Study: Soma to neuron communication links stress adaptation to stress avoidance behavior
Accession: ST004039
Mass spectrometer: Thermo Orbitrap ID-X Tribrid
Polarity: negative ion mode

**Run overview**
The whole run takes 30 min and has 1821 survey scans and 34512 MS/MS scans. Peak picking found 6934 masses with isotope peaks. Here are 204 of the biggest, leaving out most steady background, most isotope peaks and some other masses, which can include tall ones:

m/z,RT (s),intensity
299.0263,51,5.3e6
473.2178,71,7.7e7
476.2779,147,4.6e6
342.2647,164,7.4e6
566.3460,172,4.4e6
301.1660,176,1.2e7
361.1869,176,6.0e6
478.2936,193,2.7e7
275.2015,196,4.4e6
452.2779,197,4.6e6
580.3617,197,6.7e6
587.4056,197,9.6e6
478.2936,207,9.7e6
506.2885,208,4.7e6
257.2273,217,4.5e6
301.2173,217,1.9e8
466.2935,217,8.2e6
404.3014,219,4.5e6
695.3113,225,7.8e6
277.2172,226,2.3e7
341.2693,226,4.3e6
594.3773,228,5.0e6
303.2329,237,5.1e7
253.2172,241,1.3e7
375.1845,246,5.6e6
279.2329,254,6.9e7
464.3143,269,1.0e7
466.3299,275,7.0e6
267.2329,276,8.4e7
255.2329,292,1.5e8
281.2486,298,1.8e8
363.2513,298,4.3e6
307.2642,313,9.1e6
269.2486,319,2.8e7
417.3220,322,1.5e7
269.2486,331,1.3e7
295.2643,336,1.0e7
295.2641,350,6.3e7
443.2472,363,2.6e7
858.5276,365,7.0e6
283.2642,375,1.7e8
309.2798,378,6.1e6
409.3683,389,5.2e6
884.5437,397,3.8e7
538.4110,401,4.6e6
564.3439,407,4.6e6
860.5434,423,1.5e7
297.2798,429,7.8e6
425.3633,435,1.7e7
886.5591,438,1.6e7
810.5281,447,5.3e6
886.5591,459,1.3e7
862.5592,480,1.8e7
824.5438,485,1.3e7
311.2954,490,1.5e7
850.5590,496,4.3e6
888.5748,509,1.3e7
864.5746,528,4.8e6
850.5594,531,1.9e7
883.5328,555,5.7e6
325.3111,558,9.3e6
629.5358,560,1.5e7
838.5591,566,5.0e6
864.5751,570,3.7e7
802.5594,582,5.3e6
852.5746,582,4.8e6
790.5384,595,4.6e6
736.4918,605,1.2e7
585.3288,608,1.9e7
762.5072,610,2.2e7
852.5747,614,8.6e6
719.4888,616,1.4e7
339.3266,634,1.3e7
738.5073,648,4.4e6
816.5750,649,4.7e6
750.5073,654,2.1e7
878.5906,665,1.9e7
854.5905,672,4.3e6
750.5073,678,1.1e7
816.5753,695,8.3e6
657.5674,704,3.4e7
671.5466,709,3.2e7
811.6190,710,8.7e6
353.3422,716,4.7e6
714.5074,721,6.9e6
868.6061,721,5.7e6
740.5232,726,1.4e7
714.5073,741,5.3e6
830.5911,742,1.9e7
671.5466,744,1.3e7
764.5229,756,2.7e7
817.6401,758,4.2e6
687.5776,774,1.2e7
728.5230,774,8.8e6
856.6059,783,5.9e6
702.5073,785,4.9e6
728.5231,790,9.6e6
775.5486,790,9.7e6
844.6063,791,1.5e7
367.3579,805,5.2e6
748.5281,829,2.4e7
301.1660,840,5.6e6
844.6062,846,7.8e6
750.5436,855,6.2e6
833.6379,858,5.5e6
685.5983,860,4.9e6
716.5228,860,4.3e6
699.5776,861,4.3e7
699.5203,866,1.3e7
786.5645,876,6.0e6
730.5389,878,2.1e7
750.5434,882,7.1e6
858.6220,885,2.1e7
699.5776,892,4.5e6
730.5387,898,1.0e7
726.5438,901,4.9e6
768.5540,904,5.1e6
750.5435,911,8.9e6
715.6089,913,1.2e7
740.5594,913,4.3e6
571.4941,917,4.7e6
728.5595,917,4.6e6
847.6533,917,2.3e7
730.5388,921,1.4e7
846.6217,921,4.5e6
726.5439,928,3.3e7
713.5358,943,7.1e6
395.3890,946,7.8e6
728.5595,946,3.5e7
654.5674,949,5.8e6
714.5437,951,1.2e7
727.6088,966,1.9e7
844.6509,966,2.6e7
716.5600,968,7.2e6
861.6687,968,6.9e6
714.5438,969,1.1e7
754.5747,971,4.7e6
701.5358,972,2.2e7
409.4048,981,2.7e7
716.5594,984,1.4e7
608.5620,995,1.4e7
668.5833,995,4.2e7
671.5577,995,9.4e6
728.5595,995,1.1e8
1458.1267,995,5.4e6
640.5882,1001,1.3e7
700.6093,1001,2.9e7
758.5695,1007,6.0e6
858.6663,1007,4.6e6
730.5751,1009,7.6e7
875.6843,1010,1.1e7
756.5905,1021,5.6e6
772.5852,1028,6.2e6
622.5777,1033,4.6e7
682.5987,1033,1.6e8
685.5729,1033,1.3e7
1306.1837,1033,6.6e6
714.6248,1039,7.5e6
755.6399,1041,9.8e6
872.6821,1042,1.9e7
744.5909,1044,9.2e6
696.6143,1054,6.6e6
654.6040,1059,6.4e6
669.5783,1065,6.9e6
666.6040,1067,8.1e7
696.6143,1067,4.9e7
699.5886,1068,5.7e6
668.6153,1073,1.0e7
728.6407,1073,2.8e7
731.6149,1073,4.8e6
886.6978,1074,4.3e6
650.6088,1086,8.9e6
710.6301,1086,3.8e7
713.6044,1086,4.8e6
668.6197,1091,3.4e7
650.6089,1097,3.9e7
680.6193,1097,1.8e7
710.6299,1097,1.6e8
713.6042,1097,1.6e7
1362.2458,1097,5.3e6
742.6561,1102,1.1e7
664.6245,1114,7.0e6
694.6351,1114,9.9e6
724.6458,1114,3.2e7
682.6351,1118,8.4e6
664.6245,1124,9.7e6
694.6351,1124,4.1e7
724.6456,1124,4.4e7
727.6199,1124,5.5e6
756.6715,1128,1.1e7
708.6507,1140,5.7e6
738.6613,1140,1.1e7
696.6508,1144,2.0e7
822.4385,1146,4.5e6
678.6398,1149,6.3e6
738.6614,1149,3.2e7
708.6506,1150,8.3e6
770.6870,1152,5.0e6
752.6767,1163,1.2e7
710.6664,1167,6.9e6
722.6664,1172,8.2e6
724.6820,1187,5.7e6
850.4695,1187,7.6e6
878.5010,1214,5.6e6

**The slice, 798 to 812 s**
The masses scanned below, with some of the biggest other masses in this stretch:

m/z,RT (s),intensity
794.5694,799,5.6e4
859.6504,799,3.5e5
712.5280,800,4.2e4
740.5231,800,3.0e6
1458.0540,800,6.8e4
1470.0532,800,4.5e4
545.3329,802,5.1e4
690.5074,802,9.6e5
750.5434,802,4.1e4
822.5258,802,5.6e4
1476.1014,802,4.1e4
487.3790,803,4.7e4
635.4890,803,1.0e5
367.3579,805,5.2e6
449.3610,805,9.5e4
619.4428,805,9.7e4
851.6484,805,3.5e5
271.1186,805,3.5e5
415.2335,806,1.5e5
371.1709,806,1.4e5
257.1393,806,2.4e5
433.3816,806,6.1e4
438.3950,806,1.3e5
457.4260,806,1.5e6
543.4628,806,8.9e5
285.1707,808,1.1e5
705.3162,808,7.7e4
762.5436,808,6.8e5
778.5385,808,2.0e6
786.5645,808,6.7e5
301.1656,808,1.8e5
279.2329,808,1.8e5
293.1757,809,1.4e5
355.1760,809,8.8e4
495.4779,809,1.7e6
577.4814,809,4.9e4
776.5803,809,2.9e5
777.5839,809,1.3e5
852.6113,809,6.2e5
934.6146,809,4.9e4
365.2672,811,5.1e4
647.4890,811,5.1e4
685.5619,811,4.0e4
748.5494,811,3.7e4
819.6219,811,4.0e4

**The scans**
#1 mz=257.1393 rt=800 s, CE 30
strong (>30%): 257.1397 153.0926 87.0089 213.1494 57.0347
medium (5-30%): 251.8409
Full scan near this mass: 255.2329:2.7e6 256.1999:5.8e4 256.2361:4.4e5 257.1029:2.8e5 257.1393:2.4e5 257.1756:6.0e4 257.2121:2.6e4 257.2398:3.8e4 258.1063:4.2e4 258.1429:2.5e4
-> Ion formula C13H21O5-; adduct and structure open.
Fragment ions:
  57.0347 = C3H5O-
  87.0089 = C3H3O3-
  153.0926 = C9H13O2-
  213.1494 = C12H21O3-
  257.1397 = C13H21O5- (precursor)

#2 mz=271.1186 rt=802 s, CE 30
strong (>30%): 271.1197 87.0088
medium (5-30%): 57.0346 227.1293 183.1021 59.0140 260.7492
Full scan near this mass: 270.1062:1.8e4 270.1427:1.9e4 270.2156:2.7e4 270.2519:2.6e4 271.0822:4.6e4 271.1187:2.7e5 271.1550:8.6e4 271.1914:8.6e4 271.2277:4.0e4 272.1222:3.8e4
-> Ion formula C13H19O6-; adduct and structure open.
Fragment ions:
  57.0346 = C3H5O-
  59.0140 = C2H3O2-
  87.0088 = C3H3O3-
  183.1021 = C10H15O3-
  227.1293 = C12H19O4-
  271.1197 = C13H19O6- (precursor)

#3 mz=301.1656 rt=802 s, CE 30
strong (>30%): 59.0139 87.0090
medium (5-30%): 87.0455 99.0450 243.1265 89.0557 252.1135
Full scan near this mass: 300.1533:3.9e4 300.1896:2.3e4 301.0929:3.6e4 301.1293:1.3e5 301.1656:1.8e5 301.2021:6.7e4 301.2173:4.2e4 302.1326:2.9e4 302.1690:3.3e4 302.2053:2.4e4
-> Ion formula C15H25O6-; adduct and structure open.
Fragment ions:
  59.0139 = C2H3O2-
  87.0090 = C3H3O3-
  87.0455 = C4H7O2-
  99.0450 = C5H7O2-

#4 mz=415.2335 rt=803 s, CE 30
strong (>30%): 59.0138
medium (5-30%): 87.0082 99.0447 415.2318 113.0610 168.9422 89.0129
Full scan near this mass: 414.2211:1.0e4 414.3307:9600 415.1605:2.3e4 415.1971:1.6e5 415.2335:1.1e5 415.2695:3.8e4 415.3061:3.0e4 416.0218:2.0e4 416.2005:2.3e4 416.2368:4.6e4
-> Ion formula C21H35O8-; adduct and structure open.
Fragment ions:
  59.0138 = C2H3O2-
  87.0082 = C3H3O3-
  99.0447 = C5H7O2-
  113.0610 = C6H9O2-
  415.2318 = C21H35O8- (precursor)

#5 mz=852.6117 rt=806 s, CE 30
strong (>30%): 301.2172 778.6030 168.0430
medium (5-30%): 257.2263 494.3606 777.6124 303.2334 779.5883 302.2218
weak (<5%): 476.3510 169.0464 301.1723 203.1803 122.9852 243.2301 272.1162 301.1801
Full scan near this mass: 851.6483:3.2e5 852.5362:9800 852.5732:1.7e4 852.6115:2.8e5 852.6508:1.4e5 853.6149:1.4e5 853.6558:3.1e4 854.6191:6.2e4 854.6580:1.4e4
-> Tentative composition C48H87NO9P-.
Fragment ions:
  168.0430 = C4H11NO4P-
  301.2172 = C20H29O2-
  303.2334 = C20H31O2-
  476.3510 = C25H51NO5P-
  494.3606 = C25H53NO6P-

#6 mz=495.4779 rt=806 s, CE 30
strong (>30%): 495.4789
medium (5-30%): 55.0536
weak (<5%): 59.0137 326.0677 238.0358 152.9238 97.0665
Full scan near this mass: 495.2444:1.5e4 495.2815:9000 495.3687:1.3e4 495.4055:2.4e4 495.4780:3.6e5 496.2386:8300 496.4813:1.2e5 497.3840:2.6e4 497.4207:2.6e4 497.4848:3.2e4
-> Tentative composition C32H63O3-. This scan alone may not settle the call.

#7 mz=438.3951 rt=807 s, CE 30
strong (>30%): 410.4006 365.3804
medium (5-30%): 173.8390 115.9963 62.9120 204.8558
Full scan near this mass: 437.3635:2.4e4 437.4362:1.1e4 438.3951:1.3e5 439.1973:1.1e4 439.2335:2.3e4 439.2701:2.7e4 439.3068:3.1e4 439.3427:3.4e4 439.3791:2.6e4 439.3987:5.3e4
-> Tentative composition C27H52NO3-.

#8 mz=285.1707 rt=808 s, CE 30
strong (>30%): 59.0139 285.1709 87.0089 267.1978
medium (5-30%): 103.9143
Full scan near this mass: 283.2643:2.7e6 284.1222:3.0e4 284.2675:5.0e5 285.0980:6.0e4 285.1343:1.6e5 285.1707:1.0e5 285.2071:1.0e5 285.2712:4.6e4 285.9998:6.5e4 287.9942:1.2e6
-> Tentative composition C15H25O5-. The spectrum may be mixed.
Fragment ions:
  59.0139 = C2H3O2-
  87.0089 = C3H3O3-
  285.1709 = C15H25O5- (precursor)

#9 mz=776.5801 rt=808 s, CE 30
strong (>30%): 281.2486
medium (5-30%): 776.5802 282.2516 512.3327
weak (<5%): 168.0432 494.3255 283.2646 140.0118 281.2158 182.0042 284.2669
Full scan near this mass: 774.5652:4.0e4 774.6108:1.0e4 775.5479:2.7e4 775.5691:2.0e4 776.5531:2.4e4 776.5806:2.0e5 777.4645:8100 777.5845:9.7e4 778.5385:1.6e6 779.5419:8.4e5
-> Likely formula C42H84NO9P ([M-H]-, ion C42H83NO9P-).
Fragment ions:
  281.2486 = C18H33O2-
  776.5802 = C42H83NO9P- (precursor)

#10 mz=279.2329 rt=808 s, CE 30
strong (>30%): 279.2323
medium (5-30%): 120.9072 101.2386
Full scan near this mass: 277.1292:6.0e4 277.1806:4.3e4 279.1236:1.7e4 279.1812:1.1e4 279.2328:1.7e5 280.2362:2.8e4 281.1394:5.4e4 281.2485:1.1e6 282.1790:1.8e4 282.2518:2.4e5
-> Tentative composition C18H31O2-. This scan alone may not settle the call.

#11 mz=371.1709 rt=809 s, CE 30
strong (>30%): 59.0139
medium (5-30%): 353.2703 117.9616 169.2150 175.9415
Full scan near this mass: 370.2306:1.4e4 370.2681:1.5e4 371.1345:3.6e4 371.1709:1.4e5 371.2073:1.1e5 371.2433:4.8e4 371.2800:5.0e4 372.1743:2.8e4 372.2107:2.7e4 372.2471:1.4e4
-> Tentative composition C18H27O8-. Some main peaks are unassigned, so the spectrum may be mixed. The spectrum may be mixed.

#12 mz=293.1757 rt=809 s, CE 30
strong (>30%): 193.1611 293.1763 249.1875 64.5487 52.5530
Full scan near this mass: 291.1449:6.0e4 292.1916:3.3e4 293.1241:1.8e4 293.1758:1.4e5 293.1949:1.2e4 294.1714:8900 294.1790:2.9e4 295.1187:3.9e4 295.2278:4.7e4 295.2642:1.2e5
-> Ion formula C17H25O4-; adduct and structure open. This scan alone may not settle the call.

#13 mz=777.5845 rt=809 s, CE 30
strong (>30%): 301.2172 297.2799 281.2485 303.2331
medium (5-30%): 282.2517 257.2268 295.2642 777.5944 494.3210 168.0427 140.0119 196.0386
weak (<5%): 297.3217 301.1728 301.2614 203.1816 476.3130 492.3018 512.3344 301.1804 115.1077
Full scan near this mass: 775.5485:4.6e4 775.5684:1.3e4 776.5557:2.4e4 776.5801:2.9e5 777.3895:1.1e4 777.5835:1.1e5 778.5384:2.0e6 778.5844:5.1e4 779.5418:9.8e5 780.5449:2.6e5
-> Likely formula C42H84NO9P ([M-H]-, ion C42H83NO9P-). What was isolated is the M+1 isotope of that ion.

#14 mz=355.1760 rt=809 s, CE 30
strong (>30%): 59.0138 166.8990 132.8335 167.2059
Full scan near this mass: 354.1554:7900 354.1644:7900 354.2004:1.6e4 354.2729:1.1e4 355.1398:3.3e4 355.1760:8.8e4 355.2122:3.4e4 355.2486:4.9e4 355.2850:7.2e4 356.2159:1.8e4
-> Tentative composition C18H27O7-. This scan alone may not settle the call. The spectrum may be mixed.

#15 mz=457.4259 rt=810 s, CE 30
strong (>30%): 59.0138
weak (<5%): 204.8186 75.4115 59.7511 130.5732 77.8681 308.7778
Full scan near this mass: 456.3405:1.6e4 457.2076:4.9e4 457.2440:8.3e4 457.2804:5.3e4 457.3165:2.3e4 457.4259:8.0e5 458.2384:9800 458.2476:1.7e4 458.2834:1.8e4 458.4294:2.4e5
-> Tentative composition C28H57O4-.
Fragment ions:
  59.0138 = C2H3O2-

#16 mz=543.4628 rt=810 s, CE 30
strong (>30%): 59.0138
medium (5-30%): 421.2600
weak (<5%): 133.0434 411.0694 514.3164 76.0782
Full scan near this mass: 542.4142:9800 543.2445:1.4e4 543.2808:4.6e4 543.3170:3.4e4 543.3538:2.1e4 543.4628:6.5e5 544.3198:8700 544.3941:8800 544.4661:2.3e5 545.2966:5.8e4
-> Tentative composition C32H63O6-.
Fragment ions:
  59.0138 = C2H3O2-

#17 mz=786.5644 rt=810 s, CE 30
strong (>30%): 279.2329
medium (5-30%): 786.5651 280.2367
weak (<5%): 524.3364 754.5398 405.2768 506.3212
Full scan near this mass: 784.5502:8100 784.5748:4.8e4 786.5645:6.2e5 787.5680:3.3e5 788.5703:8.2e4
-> Likely formula C43H82NO9P ([M-H]-, ion C43H81NO9P-). Class: Glycerophospholipids.
Fragment ions:
  279.2329 = C18H31O2-
  524.3364 = C25H51NO8P-
  786.5651 = C43H81NO9P- (precursor)

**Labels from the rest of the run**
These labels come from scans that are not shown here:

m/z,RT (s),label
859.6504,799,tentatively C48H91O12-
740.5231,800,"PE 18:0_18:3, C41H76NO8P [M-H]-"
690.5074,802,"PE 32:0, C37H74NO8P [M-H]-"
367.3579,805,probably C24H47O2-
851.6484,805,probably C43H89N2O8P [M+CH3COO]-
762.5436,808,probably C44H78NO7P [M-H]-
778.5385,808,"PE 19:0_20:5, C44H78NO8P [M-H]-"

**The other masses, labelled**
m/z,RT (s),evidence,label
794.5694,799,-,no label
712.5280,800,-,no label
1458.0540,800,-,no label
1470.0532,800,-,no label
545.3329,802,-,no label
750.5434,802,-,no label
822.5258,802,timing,probably [M-H+CH3COONa]- of the molecule that gives 740.5231 (PE 18:0_18:3)
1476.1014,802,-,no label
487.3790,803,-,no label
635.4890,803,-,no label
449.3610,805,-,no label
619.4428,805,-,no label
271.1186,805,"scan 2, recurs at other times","C13H19O6- (perhaps background, or a peak's tail)"
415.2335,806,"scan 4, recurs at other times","C21H35O8- (perhaps background, or a peak's tail)"
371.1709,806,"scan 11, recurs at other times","tentatively C18H27O8- (the spectrum may be mixed) (perhaps background, or a peak's tail)"
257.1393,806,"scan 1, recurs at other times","C13H21O5- (perhaps background, or a peak's tail)"
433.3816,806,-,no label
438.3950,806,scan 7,tentatively C27H52NO3-
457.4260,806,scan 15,tentatively C28H57O4-
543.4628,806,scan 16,tentatively C32H63O6-
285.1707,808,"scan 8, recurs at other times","tentatively C15H25O5- (the spectrum may be mixed) (perhaps background, or a peak's tail)"
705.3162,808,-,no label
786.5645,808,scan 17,probably C43H82NO9P [M-H]-
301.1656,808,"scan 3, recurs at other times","C15H25O6- (perhaps background, or a peak's tail)"
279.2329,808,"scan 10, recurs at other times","tentatively C18H31O2- (perhaps background, or a peak's tail)"
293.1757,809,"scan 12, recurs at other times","probably C17H25O4- (perhaps background, or a peak's tail)"
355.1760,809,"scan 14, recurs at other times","tentatively C18H27O7- (the spectrum may be mixed) (perhaps background, or a peak's tail)"
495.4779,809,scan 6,tentatively C32H63O3-
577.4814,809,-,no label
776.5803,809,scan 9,probably C42H84NO9P [M-H]-
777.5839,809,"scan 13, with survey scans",probably an isotope peak of 776.5803
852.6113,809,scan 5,tentatively C48H87NO9P-
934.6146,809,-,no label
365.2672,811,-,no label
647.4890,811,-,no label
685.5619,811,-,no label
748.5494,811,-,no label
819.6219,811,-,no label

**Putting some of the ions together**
- At 800 s, 2 masses probably come from one molecule, PE 18:0_18:3 (C41H76NO8P): 740.5231 [M-H]- and 822.5258 [M-H+CH3COONa]-.